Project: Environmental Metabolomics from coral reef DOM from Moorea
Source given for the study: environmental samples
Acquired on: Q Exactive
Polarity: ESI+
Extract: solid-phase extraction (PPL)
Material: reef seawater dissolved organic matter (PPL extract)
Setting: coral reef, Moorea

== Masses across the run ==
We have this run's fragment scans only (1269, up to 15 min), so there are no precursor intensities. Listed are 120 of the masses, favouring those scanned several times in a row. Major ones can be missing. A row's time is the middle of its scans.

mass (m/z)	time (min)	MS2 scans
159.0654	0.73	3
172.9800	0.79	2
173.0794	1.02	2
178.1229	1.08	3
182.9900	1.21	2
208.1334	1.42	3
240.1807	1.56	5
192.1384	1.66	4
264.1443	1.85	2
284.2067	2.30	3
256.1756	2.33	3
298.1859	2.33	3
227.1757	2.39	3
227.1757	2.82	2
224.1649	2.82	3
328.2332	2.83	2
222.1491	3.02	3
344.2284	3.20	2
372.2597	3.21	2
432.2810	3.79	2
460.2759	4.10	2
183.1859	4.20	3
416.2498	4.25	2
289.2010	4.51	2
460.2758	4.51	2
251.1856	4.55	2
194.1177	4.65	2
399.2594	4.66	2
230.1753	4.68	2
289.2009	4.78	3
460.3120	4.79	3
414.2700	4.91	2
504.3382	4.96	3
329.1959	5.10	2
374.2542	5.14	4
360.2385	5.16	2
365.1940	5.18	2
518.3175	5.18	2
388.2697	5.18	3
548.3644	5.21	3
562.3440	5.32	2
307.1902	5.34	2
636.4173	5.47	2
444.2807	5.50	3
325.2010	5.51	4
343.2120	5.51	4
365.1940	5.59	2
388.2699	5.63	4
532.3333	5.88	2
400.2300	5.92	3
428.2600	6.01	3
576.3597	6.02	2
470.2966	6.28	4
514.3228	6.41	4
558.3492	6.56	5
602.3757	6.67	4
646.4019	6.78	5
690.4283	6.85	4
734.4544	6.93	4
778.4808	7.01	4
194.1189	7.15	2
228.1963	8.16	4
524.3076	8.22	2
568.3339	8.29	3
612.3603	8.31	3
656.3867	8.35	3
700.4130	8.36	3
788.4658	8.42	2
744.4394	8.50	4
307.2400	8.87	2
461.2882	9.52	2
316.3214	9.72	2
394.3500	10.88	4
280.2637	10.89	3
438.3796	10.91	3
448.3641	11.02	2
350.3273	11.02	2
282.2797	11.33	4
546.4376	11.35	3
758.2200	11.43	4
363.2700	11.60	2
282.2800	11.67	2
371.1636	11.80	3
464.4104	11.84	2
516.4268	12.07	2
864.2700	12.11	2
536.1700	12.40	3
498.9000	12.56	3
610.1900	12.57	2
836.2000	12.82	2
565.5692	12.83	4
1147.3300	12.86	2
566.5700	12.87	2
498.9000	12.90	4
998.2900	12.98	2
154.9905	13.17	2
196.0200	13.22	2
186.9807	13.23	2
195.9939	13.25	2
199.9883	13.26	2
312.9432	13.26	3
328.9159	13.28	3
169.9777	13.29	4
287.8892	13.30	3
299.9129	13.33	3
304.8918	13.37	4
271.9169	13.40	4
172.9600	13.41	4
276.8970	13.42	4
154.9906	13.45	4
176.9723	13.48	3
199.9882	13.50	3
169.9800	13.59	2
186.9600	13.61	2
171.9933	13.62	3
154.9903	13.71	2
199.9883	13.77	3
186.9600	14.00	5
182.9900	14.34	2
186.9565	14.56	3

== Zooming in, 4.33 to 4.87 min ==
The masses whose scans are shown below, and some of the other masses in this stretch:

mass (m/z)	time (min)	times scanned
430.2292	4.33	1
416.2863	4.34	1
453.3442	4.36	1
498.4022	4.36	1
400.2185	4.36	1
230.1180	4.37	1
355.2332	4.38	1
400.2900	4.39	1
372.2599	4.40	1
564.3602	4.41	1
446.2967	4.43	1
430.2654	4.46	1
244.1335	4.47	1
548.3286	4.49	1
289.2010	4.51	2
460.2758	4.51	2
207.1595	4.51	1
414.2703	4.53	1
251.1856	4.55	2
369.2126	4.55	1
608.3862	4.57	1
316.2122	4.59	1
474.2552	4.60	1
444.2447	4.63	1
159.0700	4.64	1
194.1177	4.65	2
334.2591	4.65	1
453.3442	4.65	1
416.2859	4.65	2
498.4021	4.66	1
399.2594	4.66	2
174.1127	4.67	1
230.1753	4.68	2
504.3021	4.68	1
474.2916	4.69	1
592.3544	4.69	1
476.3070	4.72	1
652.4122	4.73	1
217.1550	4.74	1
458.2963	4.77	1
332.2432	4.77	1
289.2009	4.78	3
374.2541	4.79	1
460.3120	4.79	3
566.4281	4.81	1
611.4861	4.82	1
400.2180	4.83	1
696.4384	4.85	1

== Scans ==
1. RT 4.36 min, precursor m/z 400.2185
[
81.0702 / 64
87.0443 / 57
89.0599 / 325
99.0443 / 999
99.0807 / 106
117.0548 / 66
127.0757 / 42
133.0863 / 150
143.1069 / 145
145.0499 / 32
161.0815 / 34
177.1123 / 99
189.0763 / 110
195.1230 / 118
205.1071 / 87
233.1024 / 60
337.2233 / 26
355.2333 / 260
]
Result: Ion C16H34NO10+, likely [M+NH4]+ of C16H30O10; structure open.
Structure candidates for C16H30O10 [M+NH4]+, most likely first:
- O=C(O)CCOCCOCCOCCOCCOCCOCCC(=O)O (14%)
- not listed (86%)
Assigned peaks:
- 205.1071 = C9H17O5+
- 195.1230 = C8H19O5+
- 189.0763 = C8H13O5+
- 177.1123 = C8H17O4+
- 143.1069 = C8H15O2+
- 133.0863 = C6H13O3+
- 127.0757 = C7H11O2+
- 117.0548 = C5H9O3+
- 99.0807 = C6H11O+
- 99.0443 = C5H7O2+
- 89.0599 = C4H9O2+
- 87.0443 = C4H7O2+
- 81.0702 = C6H9+

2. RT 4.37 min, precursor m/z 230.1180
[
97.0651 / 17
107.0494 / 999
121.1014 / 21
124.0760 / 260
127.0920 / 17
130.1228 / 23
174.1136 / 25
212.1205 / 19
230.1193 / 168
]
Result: The ion is C14H16NO2+.
Assigned peaks:
- 230.1193 = C14H16NO2+ precursor
- 124.0760 = C7H10NO+
- 107.0494 = C7H7O+

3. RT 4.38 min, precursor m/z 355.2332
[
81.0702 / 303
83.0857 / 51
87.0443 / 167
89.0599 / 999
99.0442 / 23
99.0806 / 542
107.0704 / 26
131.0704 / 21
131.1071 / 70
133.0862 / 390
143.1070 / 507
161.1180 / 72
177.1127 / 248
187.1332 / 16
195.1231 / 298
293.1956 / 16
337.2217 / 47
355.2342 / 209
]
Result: Ion C16H35O8+, likely [M+H]+ of C16H34O8; structure open.
Structure candidates for C16H34O8 [M+H]+, most likely first:
- CCC(CO)(COCCOCCO)COCCOCCOCCO (in silico) (15%)
- not listed (85%)
Assigned peaks:
- 355.2342 = C16H35O8+ precursor
- 337.2217 = C16H33O7+ (loss of H2O)
- 195.1231 = C8H19O5+
- 177.1127 = C8H17O4+
- 161.1180 = C8H17O3+
- 143.1070 = C8H15O2+
- 133.0862 = C6H13O3+
- 131.1071 = C7H15O2+
- 99.0806 = C6H11O+
- 89.0599 = C4H9O2+
- 87.0443 = C4H7O2+
- 83.0857 = C6H11+
- 81.0702 = C6H9+

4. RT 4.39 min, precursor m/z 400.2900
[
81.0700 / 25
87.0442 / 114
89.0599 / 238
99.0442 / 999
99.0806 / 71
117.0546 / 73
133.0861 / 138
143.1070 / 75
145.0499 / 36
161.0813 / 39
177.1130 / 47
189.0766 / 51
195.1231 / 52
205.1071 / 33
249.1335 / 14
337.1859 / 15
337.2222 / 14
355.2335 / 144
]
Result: Ion C18H42NO8+, likely [M+NH4]+ of C18H38O8; structure open.
Assigned peaks:
- 355.2335 = C16H35O8+ (loss of C2H7N)
- 195.1231 = C8H19O5+
- 189.0766 = C8H13O5+
- 177.1130 = C8H17O4+
- 143.1070 = C8H15O2+
- 133.0861 = C6H13O3+
- 117.0546 = C5H9O3+
- 99.0806 = C6H11O+
- 99.0442 = C5H7O2+
- 89.0599 = C4H9O2+
- 87.0442 = C4H7O2+

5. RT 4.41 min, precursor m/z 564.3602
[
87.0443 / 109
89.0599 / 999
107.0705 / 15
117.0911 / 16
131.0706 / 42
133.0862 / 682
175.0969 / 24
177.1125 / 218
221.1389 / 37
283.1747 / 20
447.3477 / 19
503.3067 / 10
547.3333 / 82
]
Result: [M+NH4]+ of dodecaethylene glycol (C24H50O13); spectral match. OCCOCCOCCOCCOCCOCCOCCOCCOCCOCCOCCOCCO No standard was run, so an isomer is possible.
Assigned peaks:
- 547.3333 = C24H51O13+ (loss of NH3)
- 503.3067 = C22H47O12+ (*OCCOCCOCCOCCOCCOCCOCCOCCOCCOCCOCCO)
- 221.1389 = C10H21O5+ (*CCOCCOCCOCCOCCO)
- 177.1125 = C8H17O4+ (*CCOCCOCCOCCO)
- 175.0969 = C8H15O4+
- 133.0862 = C6H13O3+ (*CCOCCOCCO)
- 131.0706 = C6H11O3+
- 117.0911 = C6H13O2+
- 89.0599 = C4H9O2+ (*CCOCCO)
- 87.0443 = C4H7O2+

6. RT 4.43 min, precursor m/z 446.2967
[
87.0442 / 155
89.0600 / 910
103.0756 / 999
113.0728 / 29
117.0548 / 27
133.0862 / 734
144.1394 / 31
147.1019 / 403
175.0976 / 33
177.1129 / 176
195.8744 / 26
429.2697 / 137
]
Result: Ion C19H44NO10+, likely [M+NH4]+ of C19H40O10; structure open.
Structure candidates for C19H40O10 [M+NH4]+, most likely first:
- nonaethylene glycol monomethyl ether, COCCOCCOCCOCCOCCOCCOCCOCCOCCO (50%)
- not listed (50%)
Assigned peaks:
- 429.2697 = C19H41O10+ (loss of NH3)
- 177.1129 = C8H17O4+
- 147.1019 = C7H15O3+
- 133.0862 = C6H13O3+
- 103.0756 = C5H11O2+
- 89.0600 = C4H9O2+
- 87.0442 = C4H7O2+

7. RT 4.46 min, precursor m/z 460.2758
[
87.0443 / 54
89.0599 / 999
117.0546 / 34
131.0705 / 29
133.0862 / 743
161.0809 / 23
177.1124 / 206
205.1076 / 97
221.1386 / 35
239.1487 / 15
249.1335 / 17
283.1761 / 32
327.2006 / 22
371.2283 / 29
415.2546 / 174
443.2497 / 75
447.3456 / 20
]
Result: Ion C19H42NO11+, likely [M+NH4]+ of C19H38O11; structure open.
Structure candidates for C19H38O11 [M+NH4]+, most likely first:
- O=COCCOCCOCCOCCOCCOCCOCCOCCOCCO (in silico) (18%)
- O=C(O)CCOCCOCCOCCOCCOCCOCCOCCOCCO (12%)
- not listed (70%)
Assigned peaks:
- 443.2497 = C19H39O11+ (loss of NH3)
- 415.2546 = C18H39O10+ (loss of CH3NO)
- 205.1076 = C9H17O5+
- 177.1124 = C8H17O4+
- 133.0862 = C6H13O3+
- 89.0599 = C4H9O2+
- 87.0443 = C4H7O2+

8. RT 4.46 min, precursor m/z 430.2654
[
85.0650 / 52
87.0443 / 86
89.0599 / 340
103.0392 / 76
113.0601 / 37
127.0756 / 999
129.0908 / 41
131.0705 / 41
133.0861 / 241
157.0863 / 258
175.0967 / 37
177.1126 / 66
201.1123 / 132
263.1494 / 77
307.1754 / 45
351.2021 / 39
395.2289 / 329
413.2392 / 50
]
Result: Ion C18H40NO10+, likely [M+NH4]+ of C18H36O10; structure open.
Assigned peaks:
- 413.2392 = C18H37O10+ (loss of NH3)
- 395.2289 = C18H35O9+ (loss of H2O + NH3)
- 201.1123 = C10H17O4+
- 177.1126 = C8H17O4+
- 157.0863 = C8H13O3+
- 133.0861 = C6H13O3+
- 131.0705 = C6H11O3+
- 129.0908 = C7H13O2+
- 127.0756 = C7H11O2+
- 103.0392 = C4H7O3+
- 89.0599 = C4H9O2+
- 87.0443 = C4H7O2+
- 85.0650 = C5H9O+

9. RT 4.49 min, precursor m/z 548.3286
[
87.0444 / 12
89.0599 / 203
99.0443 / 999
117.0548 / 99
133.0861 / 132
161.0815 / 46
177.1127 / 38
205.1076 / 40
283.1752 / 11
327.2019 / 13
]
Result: Ion C23H50NO13+, likely [M+NH4]+ of C23H46O13; structure open.
Structure candidates for C23H46O13 [M+NH4]+, most likely first:
- O=C(O)CCOCCOCCOCCOCCOCCOCCOCCOCCOCCOCCO (13%)
- O=C(CCOCCOCCOCCOCCOCCOCCOCCOCCOCCO)OCCO (in silico) (8%)
- not listed (79%)
Assigned peaks:
- 205.1076 = C9H17O5+
- 161.0815 = C7H13O4+
- 133.0861 = C6H13O3+
- 117.0548 = C5H9O3+
- 99.0443 = C5H7O2+
- 89.0599 = C4H9O2+

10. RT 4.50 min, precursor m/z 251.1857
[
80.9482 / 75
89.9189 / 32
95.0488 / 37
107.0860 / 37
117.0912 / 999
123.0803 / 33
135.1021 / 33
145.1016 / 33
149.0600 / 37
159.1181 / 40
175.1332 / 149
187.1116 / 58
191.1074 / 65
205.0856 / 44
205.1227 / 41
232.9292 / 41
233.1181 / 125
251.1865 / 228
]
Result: Ion C12H27O5+, likely [M+H]+ of C12H26O5; structure open.
Structure candidates for C12H26O5 [M+H]+, most likely first:
- Tetrapropylene glycol, CC(O)COC(C)COC(C)COC(C)CO (16%)
- 3-[3-[3-(3-hydroxypropoxy)propoxy]propoxy]propan-1-ol, OCCCOCCCOCCCOCCCO (7%)
- CC(O)COC(C)COCC(C)OCC(C)O (6%)
- CC(O)COCC(C)OC(C)COCC(C)O (4%)
- not listed (67%)
Assigned peaks:
- 251.1865 = C12H27O5+ precursor
- 175.1332 = C9H19O3+ (loss of C3H8O2)
- 117.0912 = C6H13O2+

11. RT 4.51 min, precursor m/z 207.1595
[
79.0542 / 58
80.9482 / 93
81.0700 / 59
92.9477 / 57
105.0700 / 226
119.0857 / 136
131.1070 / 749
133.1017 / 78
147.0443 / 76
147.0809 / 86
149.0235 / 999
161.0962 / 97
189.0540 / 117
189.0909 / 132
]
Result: Ion C10H23O4+, likely [M+H]+ of C10H22O4; structure open.

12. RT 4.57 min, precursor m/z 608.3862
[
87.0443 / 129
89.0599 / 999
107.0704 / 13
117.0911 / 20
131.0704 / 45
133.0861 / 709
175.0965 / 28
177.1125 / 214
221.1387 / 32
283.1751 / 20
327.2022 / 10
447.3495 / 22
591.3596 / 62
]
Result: C26H54O14, [M+NH4]+: HO-PEG13-OH or an isomer (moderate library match). OCCOCCOCCOCCOCCOCCOCCOCCOCCOCCOCCOCCOCCO.
Assigned peaks:
- 221.1387 = C10H21O5+
- 177.1125 = C8H17O4+
- 133.0861 = C6H13O3+
- 117.0911 = C6H13O2+
- 89.0599 = C4H9O2+
- 87.0443 = C4H7O2+

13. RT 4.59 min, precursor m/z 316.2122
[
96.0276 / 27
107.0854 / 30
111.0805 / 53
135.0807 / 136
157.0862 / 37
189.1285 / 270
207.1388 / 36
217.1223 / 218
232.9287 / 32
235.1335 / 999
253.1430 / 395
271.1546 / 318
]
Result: Ion C16H30NO5+, likely [M+NH4]+ of C16H26O5; structure open.
Structure candidates for C16H26O5 [M+NH4]+, most likely first:
- 7-(1-ethoxycarbonyl-2-oxocyclohexyl)heptanoic acid, CCOC(=O)C1(CCCCCCC(=O)O)CCCCC1=O (25%)
- 8-(1-ethoxycarbonyl-2-oxocyclopentyl)octanoic acid, CCOC(=O)C1(CCCCCCCC(=O)O)CCCC1=O (6%)
- CCOC1OC(=O)C(C)C2CCC(C)C3CCCOOC132 (4%)
- not listed (65%)
Assigned peaks:
- 271.1546 = C14H23O5+ (loss of C2H7N)
- 253.1430 = C14H21O4+
- 235.1335 = C14H19O3+
- 217.1223 = C14H17O2+
- 189.1285 = C13H17O+
- 135.0807 = C9H11O+
- 111.0805 = C7H11O+

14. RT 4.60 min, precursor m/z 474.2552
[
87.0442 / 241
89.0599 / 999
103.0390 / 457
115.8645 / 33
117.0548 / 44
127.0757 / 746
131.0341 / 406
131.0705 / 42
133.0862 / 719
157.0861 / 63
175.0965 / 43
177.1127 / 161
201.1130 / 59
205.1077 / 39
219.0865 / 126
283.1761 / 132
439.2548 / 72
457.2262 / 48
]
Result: Ion C19H40NO12+, likely [M+NH4]+ of C19H36O12; structure open. This scan alone may not settle the call.
Structure candidates for C19H36O12 [M+NH4]+, most likely first:
- COC(=O)COCCOCCOCCOCCOCCOCCOCCOCC(=O)O (19%)
- not listed (81%)
Assigned peaks:
- 283.1761 = C12H27O7+
- 219.0865 = C9H15O6+
- 201.1130 = C10H17O4+
- 177.1127 = C8H17O4+
- 175.0965 = C8H15O4+
- 157.0861 = C8H13O3+
- 133.0862 = C6H13O3+
- 131.0705 = C6H11O3+
- 131.0341 = C5H7O4+
- 127.0757 = C7H11O2+
- 117.0548 = C5H9O3+
- 103.0390 = C4H7O3+
- 89.0599 = C4H9O2+
- 87.0442 = C4H7O2+

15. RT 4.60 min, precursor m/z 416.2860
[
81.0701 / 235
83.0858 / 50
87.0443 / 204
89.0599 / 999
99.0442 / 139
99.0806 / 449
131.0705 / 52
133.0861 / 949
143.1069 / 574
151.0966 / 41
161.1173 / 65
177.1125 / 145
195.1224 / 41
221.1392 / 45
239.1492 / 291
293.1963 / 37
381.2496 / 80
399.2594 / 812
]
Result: Ion C18H42NO9+, likely [M+NH4]+ of C18H38O9; structure open.
Assigned peaks:
- 399.2594 = C18H39O9+ (loss of NH3)
- 381.2496 = C18H37O8+ (loss of H2O + NH3)
- 239.1492 = C10H23O6+
- 221.1392 = C10H21O5+
- 195.1224 = C8H19O5+
- 177.1125 = C8H17O4+
- 161.1173 = C8H17O3+
- 151.0966 = C6H15O4+
- 143.1069 = C8H15O2+
- 133.0861 = C6H13O3+
- 131.0705 = C6H11O3+
- 99.0806 = C6H11O+
- 99.0442 = C5H7O2+
- 89.0599 = C4H9O2+
- 87.0443 = C4H7O2+
- 83.0858 = C6H11+
- 81.0701 = C6H9+

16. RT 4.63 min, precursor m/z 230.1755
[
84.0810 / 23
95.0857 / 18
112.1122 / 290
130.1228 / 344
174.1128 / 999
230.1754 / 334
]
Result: Likely Icaridin, CCC(C)OC(=O)N1CCCCC1CCO (C12H23NO3, [M+H]+). Class: Piperidines.
Structure candidates for C12H23NO3 [M+H]+, most likely first:
- Icaridin, CCC(C)OC(=O)N1CCCCC1CCO (81%)
- not listed (19%)
Assigned peaks:
- 230.1754 = C12H24NO3+ precursor
- 174.1128 = C8H16NO3+ (*OC(=O)N1CCCCC1CCO)
- 130.1228 = C7H16NO+ (*N1CCCCC1CCO)
- 112.1122 = C7H14N+

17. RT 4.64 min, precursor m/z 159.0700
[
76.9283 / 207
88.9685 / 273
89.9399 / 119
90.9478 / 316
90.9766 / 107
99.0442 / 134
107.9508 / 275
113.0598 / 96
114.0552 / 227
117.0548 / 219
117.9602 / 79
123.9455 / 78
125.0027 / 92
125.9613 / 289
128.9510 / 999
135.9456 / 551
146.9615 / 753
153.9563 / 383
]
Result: Likely inorganic or metal-containing ion. This scan alone may not settle the call.

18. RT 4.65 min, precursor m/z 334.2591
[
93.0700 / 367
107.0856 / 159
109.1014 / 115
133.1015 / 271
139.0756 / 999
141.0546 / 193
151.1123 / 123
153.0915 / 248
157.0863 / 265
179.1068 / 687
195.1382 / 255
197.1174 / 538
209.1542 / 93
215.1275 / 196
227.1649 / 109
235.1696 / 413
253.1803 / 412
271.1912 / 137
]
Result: Ion C17H36NO5+, likely [M+NH4]+ of C17H32O5; structure open.
Assigned peaks:
- 271.1912 = C15H27O4+
- 253.1803 = C15H25O3+
- 235.1696 = C15H23O2+
- 179.1068 = C11H15O2+
- 157.0863 = C8H13O3+
- 153.0915 = C9H13O2+
- 151.1123 = C10H15O+
- 141.0546 = C7H9O3+
- 139.0756 = C8H11O2+
- 133.1015 = C10H13+
- 109.1014 = C8H13+
- 107.0856 = C8H11+
- 93.0700 = C7H9+

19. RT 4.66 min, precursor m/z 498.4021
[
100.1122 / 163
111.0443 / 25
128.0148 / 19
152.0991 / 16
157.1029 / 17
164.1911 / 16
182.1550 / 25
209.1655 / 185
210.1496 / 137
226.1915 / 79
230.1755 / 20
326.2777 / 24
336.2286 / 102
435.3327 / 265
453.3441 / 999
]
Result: Ion formula probably C25H56NO8+. This spectrum alone may not be enough to confirm it.
Structure candidates for C25H52O8 [M+NH4]+, most likely first:
- CCCCCCCCCCCOCCOCCOCCOCCOCCOCCOCCO (29%)
- not listed (71%)
Assigned peaks:
- 453.3441 = C23H49O8+ (loss of C2H7N)
- 435.3327 = C23H47O7+
- 210.1496 = C12H20NO2+

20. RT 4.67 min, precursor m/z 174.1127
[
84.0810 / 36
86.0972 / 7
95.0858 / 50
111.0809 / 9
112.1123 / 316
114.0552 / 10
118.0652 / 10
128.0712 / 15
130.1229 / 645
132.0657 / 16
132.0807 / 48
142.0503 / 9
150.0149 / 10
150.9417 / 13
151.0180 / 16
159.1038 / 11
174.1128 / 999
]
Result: The ion is C8H16NO3+. May be an in-source fragment.
Assigned peaks:
- 174.1128 = C8H16NO3+ precursor
- 130.1229 = C7H16NO+ (loss of CO2)
- 112.1123 = C7H14N+ (loss of CH2O3)
- 95.0858 = C7H11+ (loss of CH5NO3)
- 84.0810 = C5H10N+ (loss of C3H6O3)

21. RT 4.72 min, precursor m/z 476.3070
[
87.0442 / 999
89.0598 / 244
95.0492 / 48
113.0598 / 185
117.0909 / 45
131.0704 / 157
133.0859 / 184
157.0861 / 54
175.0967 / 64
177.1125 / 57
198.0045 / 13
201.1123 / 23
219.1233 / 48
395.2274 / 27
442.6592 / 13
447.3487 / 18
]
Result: Likely decaethylene glycol, OCCOCCOCCOCCOCCOCCOCCOCCOCCOCCO (C20H42O11, [M+NH4]+). Class: Organooxygen compounds.
Structure candidates for C20H42O11 [M+NH4]+, most likely first:
- decaethylene glycol, OCCOCCOCCOCCOCCOCCOCCOCCOCCOCCO (73%)
- COC(COCCOCCOCCOCCOCCOCCOCCOCCO)OC (3%)
- not listed (24%)
Assigned peaks:
- 219.1233 = C10H19O5+
- 177.1125 = C8H17O4+ (*CCOCCOCCOCCO)
- 175.0967 = C8H15O4+
- 157.0861 = C8H13O3+
- 133.0859 = C6H13O3+ (*CCOCCOCCO)
- 131.0704 = C6H11O3+
- 117.0909 = C6H13O2+
- 113.0598 = C6H9O2+
- 95.0492 = C6H7O+
- 89.0598 = C4H9O2+ (*CCOCCO)
- 87.0442 = C4H7O2+

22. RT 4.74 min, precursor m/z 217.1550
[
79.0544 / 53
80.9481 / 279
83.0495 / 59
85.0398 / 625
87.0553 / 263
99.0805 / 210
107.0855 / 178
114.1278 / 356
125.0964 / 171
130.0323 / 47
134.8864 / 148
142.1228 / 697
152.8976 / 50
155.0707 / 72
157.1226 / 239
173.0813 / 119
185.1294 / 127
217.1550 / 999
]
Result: Ion formula probably C10H21N2O3+.
Assigned peaks:
- 217.1550 = C10H21N2O3+ precursor
- 185.1294 = C9H17N2O2+ (loss of CH4O)
- 157.1226 = C9H17O2+ (loss of CH4N2O)
- 142.1228 = C8H16NO+ (loss of C2H5NO2)
- 125.0964 = C8H13O+ (loss of C2H8N2O2)
- 114.1278 = C7H16N+
- 107.0855 = C8H11+
- 99.0805 = C6H11O+
- 87.0553 = C3H7N2O+
- 85.0398 = C3H5N2O+
- 83.0495 = C5H7O+
- 79.0544 = C6H7+

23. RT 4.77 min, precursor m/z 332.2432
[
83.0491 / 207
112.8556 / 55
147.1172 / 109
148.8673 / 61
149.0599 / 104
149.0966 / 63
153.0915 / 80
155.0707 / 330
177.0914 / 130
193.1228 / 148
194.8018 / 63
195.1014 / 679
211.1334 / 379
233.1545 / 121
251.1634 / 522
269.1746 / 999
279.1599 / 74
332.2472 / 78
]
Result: Ion C17H34NO5+, likely [M+NH4]+ of C17H30O5; structure open.
Assigned peaks:
- 332.2472 = C17H34NO5+ precursor
- 269.1746 = C15H25O4+
- 233.1545 = C15H21O2+
- 177.0914 = C11H13O2+
- 155.0707 = C8H11O3+
- 153.0915 = C9H13O2+
- 149.0966 = C10H13O+
- 149.0599 = C9H9O2+
- 147.1172 = C11H15+
- 83.0491 = C5H7O+

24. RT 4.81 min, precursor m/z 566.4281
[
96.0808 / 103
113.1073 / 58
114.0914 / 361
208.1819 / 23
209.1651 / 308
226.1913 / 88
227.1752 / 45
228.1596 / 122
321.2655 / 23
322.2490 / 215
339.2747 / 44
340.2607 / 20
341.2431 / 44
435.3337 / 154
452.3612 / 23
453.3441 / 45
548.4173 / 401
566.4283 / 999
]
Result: [M+H]+ of C30H55N5O5; best candidate, uncertain: O=C1CCCCCNC(=O)CCCCCNC(=O)CCCCCNC(=O)CCCCCNC(=O)CCCCCN1.
Structure candidates for C30H55N5O5 [M+H]+, most likely first:
- O=C1CCCCCNC(=O)CCCCCNC(=O)CCCCCNC(=O)CCCCCNC(=O)CCCCCN1 (58%)
- not listed (42%)
Assigned peaks:
- 566.4283 = C30H56N5O5+ precursor
- 548.4173 = C30H54N5O4+ (loss of H2O)
- 453.3441 = C24H45N4O4+
- 452.3612 = C24H46N5O3+
- 435.3337 = C24H43N4O3+
- 341.2431 = C18H33N2O4+
- 340.2607 = C18H34N3O3+
- 339.2747 = C18H35N4O2+
- 322.2490 = C18H32N3O2+
- 228.1596 = C12H22NO3+
- 227.1752 = C12H23N2O2+
- 226.1913 = C12H24N3O+
- 209.1651 = C12H21N2O+
- 208.1819 = C12H22N3+
- 114.0914 = C6H12NO+
- 113.1073 = C6H13N2+
- 96.0808 = C6H10N+

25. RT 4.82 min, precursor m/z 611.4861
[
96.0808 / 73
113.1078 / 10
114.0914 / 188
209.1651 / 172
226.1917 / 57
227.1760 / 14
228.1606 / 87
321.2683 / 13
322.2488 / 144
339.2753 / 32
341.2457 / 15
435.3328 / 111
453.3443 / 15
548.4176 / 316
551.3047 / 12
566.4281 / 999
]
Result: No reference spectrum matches. No confident formula. Precursor loses C2H7N to 566.4281. Low-mass fragments fit 114.0914 C6H12NO+, 96.0808 C6H10N+.

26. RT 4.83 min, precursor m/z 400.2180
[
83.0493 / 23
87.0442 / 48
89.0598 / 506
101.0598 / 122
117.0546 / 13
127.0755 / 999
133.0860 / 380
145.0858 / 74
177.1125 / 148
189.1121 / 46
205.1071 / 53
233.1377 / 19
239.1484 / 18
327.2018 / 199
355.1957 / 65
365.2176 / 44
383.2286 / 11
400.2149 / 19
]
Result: Ion formula probably C16H34NO10+. This scan alone may not settle the call.
Assigned peaks:
- 400.2149 = C16H34NO10+ precursor
- 355.1957 = C15H31O9+ (loss of CH3NO)
- 327.2018 = C14H31O8+ (loss of C2H3NO2)
- 205.1071 = C9H17O5+
- 189.1121 = C9H17O4+
- 177.1125 = C8H17O4+
- 145.0858 = C7H13O3+
- 133.0860 = C6H13O3+
- 127.0755 = C7H11O2+
- 101.0598 = C5H9O2+
- 89.0598 = C4H9O2+
- 87.0442 = C4H7O2+

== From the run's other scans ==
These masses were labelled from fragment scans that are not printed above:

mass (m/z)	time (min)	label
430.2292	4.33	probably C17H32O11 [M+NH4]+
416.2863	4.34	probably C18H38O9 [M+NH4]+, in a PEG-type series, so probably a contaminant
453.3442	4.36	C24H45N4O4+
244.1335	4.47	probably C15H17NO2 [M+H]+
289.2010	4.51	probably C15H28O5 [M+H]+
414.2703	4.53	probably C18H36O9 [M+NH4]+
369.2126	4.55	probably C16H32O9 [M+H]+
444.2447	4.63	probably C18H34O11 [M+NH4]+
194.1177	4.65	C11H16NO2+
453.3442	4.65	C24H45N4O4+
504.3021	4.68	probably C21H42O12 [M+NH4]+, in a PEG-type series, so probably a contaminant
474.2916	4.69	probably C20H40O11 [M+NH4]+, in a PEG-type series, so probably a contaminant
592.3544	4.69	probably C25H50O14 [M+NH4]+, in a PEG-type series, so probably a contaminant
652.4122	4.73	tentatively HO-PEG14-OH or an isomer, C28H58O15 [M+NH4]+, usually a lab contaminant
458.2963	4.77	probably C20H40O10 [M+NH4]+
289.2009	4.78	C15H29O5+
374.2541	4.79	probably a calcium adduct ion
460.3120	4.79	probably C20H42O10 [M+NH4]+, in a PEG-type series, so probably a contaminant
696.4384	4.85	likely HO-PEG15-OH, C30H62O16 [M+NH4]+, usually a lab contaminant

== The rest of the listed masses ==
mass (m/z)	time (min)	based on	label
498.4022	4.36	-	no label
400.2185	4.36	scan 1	probably C16H30O10 [M+NH4]+
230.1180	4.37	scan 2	C14H16NO2+
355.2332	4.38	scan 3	probably C16H34O8 [M+H]+, in a PEG-type series, so probably a contaminant
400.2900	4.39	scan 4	probably C18H38O8 [M+NH4]+
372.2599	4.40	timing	probably [M+NH4]+ of the molecule that gives 355.2332 (C16H34O8), in a PEG-type series, so probably a contaminant
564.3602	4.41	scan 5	putatively dodecaethylene glycol, C24H50O13 [M+NH4]+, usually a lab contaminant
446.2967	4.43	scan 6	probably C19H40O10 [M+NH4]+, in a PEG-type series, so probably a contaminant
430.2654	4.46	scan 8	probably C18H36O10 [M+NH4]+, in a PEG-type series, so probably a contaminant
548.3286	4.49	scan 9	probably C23H46O13 [M+NH4]+, in a PEG-type series, so probably a contaminant
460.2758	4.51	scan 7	probably C19H38O11 [M+NH4]+, in a PEG-type series, so probably a contaminant
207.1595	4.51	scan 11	probably C10H22O4 [M+H]+
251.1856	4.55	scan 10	probably C12H26O5 [M+H]+
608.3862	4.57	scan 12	tentatively HO-PEG13-OH or an isomer, C26H54O14 [M+NH4]+, usually a lab contaminant
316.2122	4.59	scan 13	probably C16H26O5 [M+NH4]+
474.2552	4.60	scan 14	probably C19H36O12 [M+NH4]+
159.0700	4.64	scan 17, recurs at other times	probably an inorganic or metal-containing ion (perhaps background, or a peak's tail)
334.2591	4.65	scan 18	probably C17H32O5 [M+NH4]+
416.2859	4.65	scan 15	probably C18H38O9 [M+NH4]+, in a PEG-type series, so probably a contaminant
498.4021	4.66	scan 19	tentatively C25H56NO8+
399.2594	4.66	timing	probably [M+H]+ of the molecule that gives 416.2859 (C18H38O9), in a PEG-type series, so probably a contaminant
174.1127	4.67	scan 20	C8H16NO3+
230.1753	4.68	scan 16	likely Icaridin, C12H23NO3 [M+H]+
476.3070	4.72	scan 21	likely decaethylene glycol, C20H42O11 [M+NH4]+, usually a lab contaminant
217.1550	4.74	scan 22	tentatively C10H21N2O3+
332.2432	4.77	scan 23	probably C17H30O5 [M+NH4]+
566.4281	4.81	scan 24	tentatively O=C1CCCCCNC(=O)CCCCCNC(=O)CCCCCNC(=O)CCCCCNC(=O)CCCCCN1, C30H55N5O5 [M+H]+, usually a lab contaminant
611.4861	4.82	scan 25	no label
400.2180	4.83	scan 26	tentatively C16H34NO10+

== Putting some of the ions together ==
- At 4.38 min, 2 masses probably come from one molecule, C16H34O8, in a PEG-type series, so probably a contaminant: 355.2332 [M+H]+ and 372.2599 [M+NH4]+.
- At 4.65 min, 2 masses probably come from one molecule, C18H38O9, in a PEG-type series, so probably a contaminant: 416.2859 [M+NH4]+ and 399.2594 [M+H]+.